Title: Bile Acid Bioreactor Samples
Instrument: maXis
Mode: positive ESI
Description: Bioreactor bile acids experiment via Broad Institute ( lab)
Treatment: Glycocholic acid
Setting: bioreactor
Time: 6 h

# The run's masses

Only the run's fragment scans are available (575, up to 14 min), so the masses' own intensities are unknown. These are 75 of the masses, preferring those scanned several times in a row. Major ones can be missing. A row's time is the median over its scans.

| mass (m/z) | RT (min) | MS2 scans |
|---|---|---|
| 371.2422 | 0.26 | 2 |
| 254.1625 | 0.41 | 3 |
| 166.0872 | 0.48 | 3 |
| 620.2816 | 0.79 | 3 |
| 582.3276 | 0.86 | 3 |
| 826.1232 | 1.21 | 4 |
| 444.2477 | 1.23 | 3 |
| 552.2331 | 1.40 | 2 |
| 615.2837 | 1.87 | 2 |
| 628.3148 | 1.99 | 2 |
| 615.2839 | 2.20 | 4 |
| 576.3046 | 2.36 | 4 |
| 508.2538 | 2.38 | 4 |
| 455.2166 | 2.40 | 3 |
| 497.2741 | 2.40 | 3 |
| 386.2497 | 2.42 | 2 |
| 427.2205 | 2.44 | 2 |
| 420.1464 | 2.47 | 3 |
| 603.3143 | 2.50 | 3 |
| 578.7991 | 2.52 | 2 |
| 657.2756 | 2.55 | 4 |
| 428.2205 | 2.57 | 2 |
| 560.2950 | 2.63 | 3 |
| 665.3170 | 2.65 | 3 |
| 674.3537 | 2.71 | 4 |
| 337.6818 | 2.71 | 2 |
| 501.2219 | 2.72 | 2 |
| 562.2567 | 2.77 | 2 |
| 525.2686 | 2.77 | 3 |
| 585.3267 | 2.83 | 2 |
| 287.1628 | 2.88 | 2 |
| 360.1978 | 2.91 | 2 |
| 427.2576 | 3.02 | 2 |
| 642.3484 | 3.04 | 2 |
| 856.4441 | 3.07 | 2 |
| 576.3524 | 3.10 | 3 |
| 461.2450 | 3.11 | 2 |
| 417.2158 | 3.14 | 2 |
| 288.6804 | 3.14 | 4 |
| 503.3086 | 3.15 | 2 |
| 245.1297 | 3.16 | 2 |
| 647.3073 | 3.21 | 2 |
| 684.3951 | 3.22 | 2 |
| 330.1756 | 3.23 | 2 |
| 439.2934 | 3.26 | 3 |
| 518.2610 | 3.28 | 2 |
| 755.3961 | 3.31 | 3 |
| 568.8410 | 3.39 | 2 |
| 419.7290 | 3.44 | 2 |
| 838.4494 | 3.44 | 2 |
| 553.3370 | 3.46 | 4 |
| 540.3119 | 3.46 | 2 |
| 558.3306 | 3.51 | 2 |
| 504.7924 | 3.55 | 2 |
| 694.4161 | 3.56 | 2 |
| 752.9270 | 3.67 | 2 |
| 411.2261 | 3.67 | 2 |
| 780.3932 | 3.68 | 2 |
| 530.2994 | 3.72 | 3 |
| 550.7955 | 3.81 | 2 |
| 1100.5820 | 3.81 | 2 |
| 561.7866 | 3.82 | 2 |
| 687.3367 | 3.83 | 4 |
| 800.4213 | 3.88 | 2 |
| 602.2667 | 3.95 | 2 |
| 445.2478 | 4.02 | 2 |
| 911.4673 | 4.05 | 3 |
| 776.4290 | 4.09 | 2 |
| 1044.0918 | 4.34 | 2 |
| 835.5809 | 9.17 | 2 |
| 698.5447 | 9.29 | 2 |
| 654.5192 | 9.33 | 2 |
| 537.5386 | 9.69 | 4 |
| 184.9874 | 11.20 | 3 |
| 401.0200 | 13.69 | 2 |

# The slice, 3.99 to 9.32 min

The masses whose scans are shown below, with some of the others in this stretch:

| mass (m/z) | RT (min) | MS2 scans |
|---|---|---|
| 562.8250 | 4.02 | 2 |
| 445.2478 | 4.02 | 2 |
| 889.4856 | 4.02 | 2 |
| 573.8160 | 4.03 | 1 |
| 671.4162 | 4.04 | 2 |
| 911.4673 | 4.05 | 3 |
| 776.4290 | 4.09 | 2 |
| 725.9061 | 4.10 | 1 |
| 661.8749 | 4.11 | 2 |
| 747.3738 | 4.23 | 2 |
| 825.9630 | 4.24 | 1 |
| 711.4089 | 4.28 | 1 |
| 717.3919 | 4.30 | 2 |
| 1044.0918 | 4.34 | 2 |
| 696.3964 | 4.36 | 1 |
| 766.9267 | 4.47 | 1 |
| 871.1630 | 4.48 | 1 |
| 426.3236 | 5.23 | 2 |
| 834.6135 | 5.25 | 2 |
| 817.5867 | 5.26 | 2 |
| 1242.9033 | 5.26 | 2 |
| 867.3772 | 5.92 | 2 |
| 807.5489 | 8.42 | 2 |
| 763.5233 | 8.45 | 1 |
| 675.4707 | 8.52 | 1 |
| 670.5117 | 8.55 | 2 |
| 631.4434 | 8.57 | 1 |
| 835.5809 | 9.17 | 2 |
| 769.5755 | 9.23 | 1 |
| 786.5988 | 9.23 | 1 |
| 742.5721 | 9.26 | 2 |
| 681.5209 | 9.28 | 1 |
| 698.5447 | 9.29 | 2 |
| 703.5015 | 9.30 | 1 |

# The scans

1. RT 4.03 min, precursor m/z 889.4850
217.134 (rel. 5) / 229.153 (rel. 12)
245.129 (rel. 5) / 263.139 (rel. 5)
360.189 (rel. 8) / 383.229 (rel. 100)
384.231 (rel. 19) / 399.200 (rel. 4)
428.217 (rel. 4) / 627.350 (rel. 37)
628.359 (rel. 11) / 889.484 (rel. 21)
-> [M+H]+ of C46H64N8O10; a weak lead is CCC(C)C(NC(=O)C1CCCN1C(=O)CNC(=O)C1CCCN1C(=O)C(Cc1ccccc1)NC(=O)C1CCCN1C(=O)C(Cc1ccc(O)cc1)NC(=O)C(N)C(C)C)C(=O)O or something close to it.
Candidates for C46H64N8O10 [M+H]+, with the chance of each:
  CCC(C)C(NC(=O)C1CCCN1C(=O)CNC(=O)C1CCCN1C(=O)C(Cc1ccccc1)NC(=O)C1CCCN1C(=O)C(Cc1ccc(O)cc1)NC(=O)C(N)C(C)C)C(=O)O 0.38
  something else 0.62
Peaks:
  217.134 C13H17N2O+
  889.484 precursor

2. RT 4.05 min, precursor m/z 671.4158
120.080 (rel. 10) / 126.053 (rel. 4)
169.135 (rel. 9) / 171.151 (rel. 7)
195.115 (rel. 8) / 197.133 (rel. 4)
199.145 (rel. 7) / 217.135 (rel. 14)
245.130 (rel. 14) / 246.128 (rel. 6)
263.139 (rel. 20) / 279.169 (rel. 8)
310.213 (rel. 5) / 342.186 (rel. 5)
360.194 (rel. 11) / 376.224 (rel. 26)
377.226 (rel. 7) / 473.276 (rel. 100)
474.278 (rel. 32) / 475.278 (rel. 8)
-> [M+H]+ of C35H54N6O7; a weak lead is CC(C)CC(NC(=O)C(Cc1ccccc1)NC(=O)C1CCCN1C(=O)C1CCCN1C(=O)C(NC(=O)C(N)C(C)C)C(C)C)C(=O)O or something close to it.
Peaks:
  120.080 C8H10N+
  169.135 C9H17N2O+
  171.151 C9H19N2O+
  197.133 C15H17+
  199.145 C10H19N2O2+
  217.135 C13H17N2O+
  246.128 C18H16N+
  263.139 C14H19N2O3+
  310.213 C16H28N3O3+

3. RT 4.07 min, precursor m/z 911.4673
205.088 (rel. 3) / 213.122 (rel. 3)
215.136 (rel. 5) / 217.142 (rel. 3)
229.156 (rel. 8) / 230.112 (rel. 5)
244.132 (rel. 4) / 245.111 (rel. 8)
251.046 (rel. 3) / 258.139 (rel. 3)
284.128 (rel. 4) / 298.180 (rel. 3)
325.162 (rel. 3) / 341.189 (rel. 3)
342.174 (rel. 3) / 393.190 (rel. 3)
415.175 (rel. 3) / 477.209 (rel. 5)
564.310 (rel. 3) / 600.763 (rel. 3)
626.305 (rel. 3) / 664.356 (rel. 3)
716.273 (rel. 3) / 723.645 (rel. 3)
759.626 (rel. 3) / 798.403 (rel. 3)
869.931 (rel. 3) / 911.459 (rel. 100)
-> Appears at about the same time as scan 1, and together they fit one molecule, C46H64N8O10, as [M+H]+ there and [M+Na]+ here. [M+Na]+ of C46H64N8O10; a weak lead is CCC(C)C(NC(=O)C1CCCN1C(=O)CNC(=O)C1CCCN1C(=O)C(Cc1ccccc1)NC(=O)C1CCCN1C(=O)C(Cc1ccc(O)cc1)NC(=O)C(N)C(C)C)C(=O)O or something close to it. Likely class: Carboxylic acids and derivatives. Another ion of the same compound would help confirm this.
Peaks:
  205.088 C12H13O3+
  258.139 C6H20N5O6+
  911.459 precursor

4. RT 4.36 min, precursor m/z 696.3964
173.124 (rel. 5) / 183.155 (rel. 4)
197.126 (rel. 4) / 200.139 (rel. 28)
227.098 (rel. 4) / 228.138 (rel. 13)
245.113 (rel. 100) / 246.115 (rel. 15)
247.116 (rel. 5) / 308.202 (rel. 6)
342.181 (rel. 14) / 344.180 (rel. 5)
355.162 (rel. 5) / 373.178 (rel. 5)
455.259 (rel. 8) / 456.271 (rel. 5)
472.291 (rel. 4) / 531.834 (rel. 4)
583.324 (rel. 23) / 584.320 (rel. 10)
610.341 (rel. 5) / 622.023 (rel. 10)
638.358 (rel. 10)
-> Unassigned.

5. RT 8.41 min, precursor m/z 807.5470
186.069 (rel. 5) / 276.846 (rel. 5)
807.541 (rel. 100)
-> [M+Na]+ of C40H80O14; a weak lead is CCCCCCCCCCCCCCCC(=O)OCCOCCOCCOCCOCCOCCOCCOCCOCCOCCOCCOCCO or something close to it. Another ion of the same compound would help confirm this.

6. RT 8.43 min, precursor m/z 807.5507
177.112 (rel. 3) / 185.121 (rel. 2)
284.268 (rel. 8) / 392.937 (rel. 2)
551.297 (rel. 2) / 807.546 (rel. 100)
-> [M+Na]+ of C40H80O14; a weak lead is CCCCCCCCCCCCCCCC(=O)OCCOCCOCCOCCOCCOCCOCCOCCOCCOCCOCCOCCO or something close to it. Another ion of the same compound would help confirm this.
Peaks:
  177.112 C8H17O4+
  807.546 precursor

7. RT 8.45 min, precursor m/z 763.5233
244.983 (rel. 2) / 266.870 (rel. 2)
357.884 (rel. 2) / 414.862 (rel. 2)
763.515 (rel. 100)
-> Ion formula probably C38H76NaO13+. This scan alone may not settle the call.

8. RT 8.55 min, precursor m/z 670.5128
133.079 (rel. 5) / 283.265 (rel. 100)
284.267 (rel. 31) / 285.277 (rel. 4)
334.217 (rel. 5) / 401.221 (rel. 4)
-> [M+NH4]+ of C34H68O11; a weak lead is CCCCCCCCCCCCCCCC(=O)OCCOCCOCCOCCOCCOCCOCCOCCOCCO or something close to it.
Peaks:
  283.265 C18H35O2+
  285.277 C18H37O2+
  334.217 C23H28NO+

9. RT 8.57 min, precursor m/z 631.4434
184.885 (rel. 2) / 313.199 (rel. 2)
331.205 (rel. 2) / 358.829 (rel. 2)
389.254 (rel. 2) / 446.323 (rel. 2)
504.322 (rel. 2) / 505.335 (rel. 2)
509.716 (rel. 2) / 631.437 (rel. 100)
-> [M+Na]+ of C32H64O10; a weak lead is CCCCCCCCCCCCCCCC(=O)OCCOCCOCCOCCOCCOCCOCCOCCO or something close to it. Another ion of the same compound would help confirm this.

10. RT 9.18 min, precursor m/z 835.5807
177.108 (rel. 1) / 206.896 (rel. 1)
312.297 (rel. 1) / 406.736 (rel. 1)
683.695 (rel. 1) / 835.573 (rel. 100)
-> Ion formula probably C42H84NaO14+. Another ion of the same compound would help confirm this.

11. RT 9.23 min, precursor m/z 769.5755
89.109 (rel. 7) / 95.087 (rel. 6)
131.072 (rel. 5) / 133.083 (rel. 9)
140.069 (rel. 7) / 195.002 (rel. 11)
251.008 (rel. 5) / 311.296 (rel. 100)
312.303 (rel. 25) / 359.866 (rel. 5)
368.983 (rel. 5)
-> [M+H]+ of C40H80O13; a weak lead is CCCCCCCCCCCCCCCCCC(=O)OCCOCCOCCOCCOCCOCCOCCOCCOCCOCCOCCO or something close to it.
Peaks:
  95.087 C7H11+
  131.072 C6H11O3+
  311.296 C20H39O2+

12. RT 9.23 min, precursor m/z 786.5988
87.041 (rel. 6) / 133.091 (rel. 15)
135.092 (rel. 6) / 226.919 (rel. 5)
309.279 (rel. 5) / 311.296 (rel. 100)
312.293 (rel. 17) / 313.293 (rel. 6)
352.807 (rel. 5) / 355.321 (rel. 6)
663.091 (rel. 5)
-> Elutes with scan 11, and the two masses fit one molecule, C40H80O13, as [M+H]+ there and [M+NH4]+ here. [M+NH4]+ of C40H80O13; a weak lead is CCCCCCCCCCCCCCCCCC(=O)OCCOCCOCCOCCOCCOCCOCCOCCOCCOCCOCCO or something close to it.
Peaks:
  309.279 C20H37O2+
  311.296 C20H39O2+
  312.293 C19H38NO2+
  355.321 C22H43O3+

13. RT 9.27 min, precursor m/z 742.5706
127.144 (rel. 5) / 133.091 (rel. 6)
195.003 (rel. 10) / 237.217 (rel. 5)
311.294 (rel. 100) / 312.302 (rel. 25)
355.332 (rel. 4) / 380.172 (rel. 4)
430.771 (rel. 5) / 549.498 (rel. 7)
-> [M+NH4]+ of C38H76O12; a weak lead is CCCCCCCCCCCCCCCCCC(=O)OCCOCCOCCOCCOCCOCCOCCOCCOCCOCCO or something close to it. Likely class: Fatty Acyls.
Peaks:
  311.294 C20H39O2+
  355.332 C26H43+

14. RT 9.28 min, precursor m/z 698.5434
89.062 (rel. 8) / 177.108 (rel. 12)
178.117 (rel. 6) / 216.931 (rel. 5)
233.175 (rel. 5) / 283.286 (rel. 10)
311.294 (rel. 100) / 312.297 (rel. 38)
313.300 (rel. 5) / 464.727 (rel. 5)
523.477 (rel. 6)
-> Likely CCCCCCCCCCCCCCCCCC(=O)OCCOCCOCCOCCOCCOCCOCCOCCOCCO or a close isomer (C36H72O11, [M+NH4]+).
Peaks:
  233.175 C12H25O4+
  311.294 C20H39O2+
  523.477 C33H63O4+

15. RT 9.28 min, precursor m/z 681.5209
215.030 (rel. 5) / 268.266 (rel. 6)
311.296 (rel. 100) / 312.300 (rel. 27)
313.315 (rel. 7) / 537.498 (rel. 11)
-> Appears at about the same time as scan 14, and together they fit one molecule, C36H72O11, as [M+NH4]+ there and [M+H]+ here. That would make the ion C36H73O11+.
Candidates for C36H72O11 [M+H]+, with the chance of each:
  CCCCCCCCCCCCCCCCCC(=O)OCCOCCOCCOCCOCCOCCOCCOCCOCCO 0.47
  something else 0.53
Peaks:
  311.296 C20H39O2+

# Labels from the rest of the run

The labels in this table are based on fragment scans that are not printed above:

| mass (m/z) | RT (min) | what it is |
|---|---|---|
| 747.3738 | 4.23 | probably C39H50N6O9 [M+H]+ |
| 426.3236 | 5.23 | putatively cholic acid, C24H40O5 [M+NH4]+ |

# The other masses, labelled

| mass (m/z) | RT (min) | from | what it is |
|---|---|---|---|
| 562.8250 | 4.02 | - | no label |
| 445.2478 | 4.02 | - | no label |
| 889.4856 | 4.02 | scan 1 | tentatively CCC(C)C(NC(=O)C1CCCN1C(=O)CNC(=O)C1CCCN1C(=O)C(Cc1ccccc1)NC(=O)C1CCCN1C(=O)C(Cc1ccc(O)cc1)NC(=O)C(N)C(C)C)C(=O)O or an isomer, C46H64N8O10 [M+H]+ |
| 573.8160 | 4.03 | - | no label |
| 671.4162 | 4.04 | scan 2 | tentatively CC(C)CC(NC(=O)C(Cc1ccccc1)NC(=O)C1CCCN1C(=O)C1CCCN1C(=O)C(NC(=O)C(N)C(C)C)C(C)C)C(=O)O or an isomer, C35H54N6O7 [M+H]+ |
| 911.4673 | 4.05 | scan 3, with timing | probably [M+Na]+ of the molecule that gives 889.4856 (C46H64N8O10) |
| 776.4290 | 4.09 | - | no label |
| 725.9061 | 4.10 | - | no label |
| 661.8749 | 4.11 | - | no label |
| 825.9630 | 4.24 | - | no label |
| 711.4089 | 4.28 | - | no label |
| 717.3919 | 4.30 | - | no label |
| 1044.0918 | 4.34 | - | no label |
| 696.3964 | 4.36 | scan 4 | no label |
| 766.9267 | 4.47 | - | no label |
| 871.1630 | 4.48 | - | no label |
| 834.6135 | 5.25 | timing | probably [2M+NH4]+ of the molecule that gives 426.3236 (putatively cholic acid) |
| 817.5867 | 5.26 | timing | probably [2M+H]+ of the molecule that gives 426.3236 (putatively cholic acid) |
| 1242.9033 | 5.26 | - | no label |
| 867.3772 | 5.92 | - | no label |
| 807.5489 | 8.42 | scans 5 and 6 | tentatively CCCCCCCCCCCCCCCC(=O)OCCOCCOCCOCCOCCOCCOCCOCCOCCOCCOCCOCCO or an isomer, C40H80O14 [M+Na]+, usually a lab contaminant |
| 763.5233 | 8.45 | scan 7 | tentatively C38H76NaO13+ |
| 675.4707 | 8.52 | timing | probably [M+Na]+ of the molecule that gives 670.5117 (C34H68O11), usually a lab contaminant |
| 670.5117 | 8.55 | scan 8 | tentatively CCCCCCCCCCCCCCCC(=O)OCCOCCOCCOCCOCCOCCOCCOCCOCCO or an isomer, C34H68O11 [M+NH4]+, usually a lab contaminant |
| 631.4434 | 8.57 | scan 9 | tentatively CCCCCCCCCCCCCCCC(=O)OCCOCCOCCOCCOCCOCCOCCOCCO or an isomer, C32H64O10 [M+Na]+, usually a lab contaminant |
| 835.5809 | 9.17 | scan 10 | tentatively C42H84NaO14+ |
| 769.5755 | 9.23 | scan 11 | tentatively CCCCCCCCCCCCCCCCCC(=O)OCCOCCOCCOCCOCCOCCOCCOCCOCCOCCOCCO or an isomer, C40H80O13 [M+H]+, usually a lab contaminant |
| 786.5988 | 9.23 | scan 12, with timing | probably [M+NH4]+ of the molecule that gives 769.5755 (C40H80O13), usually a lab contaminant |
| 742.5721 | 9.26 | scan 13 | tentatively CCCCCCCCCCCCCCCCCC(=O)OCCOCCOCCOCCOCCOCCOCCOCCOCCOCCO or an isomer, C38H76O12 [M+NH4]+, usually a lab contaminant |
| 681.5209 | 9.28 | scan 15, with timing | probably [M+H]+ of the molecule that gives 698.5447 (C36H72O11), usually a lab contaminant |
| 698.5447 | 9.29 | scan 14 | likely CCCCCCCCCCCCCCCCCC(=O)OCCOCCOCCOCCOCCOCCOCCOCCOCCO or an isomer, C36H72O11 [M+NH4]+, usually a lab contaminant |
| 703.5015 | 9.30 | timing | probably [M+Na]+ of the molecule that gives 698.5447 (C36H72O11), usually a lab contaminant |

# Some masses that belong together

- At 4.02 min, 2 masses probably come from one molecule, tentatively CCC(C)C(NC(=O)C1CCCN1C(=O)CNC(=O)C1CCCN1C(=O)C(Cc1ccccc1)NC(=O)C1CCCN1C(=O)C(Cc1ccc(O)cc1)NC(=O)C(N)C(C)C)C(=O)O or an isomer (C46H64N8O10): 889.4856 [M+H]+ and 911.4673 [M+Na]+.
- At 5.23 min, 3 masses probably come from one molecule, putatively cholic acid (C24H40O5): 426.3236 [M+NH4]+, 817.5867 [2M+H]+ and 834.6135 [2M+NH4]+.
- At 8.55 min, 2 masses probably come from one molecule, tentatively CCCCCCCCCCCCCCCC(=O)OCCOCCOCCOCCOCCOCCOCCOCCOCCO or an isomer (C34H68O11), usually a lab contaminant: 670.5117 [M+NH4]+ and 675.4707 [M+Na]+.
- At 9.23 min, 2 masses probably come from one molecule, tentatively CCCCCCCCCCCCCCCCCC(=O)OCCOCCOCCOCCOCCOCCOCCOCCOCCOCCOCCO or an isomer (C40H80O13), usually a lab contaminant: 769.5755 [M+H]+ and 786.5988 [M+NH4]+.
- At 9.29 min, 3 masses probably come from one molecule, likely CCCCCCCCCCCCCCCCCC(=O)OCCOCCOCCOCCOCCOCCOCCOCCOCCO or an isomer (C36H72O11), usually a lab contaminant: 698.5447 [M+NH4]+, 681.5209 [M+H]+ and 703.5015 [M+Na]+.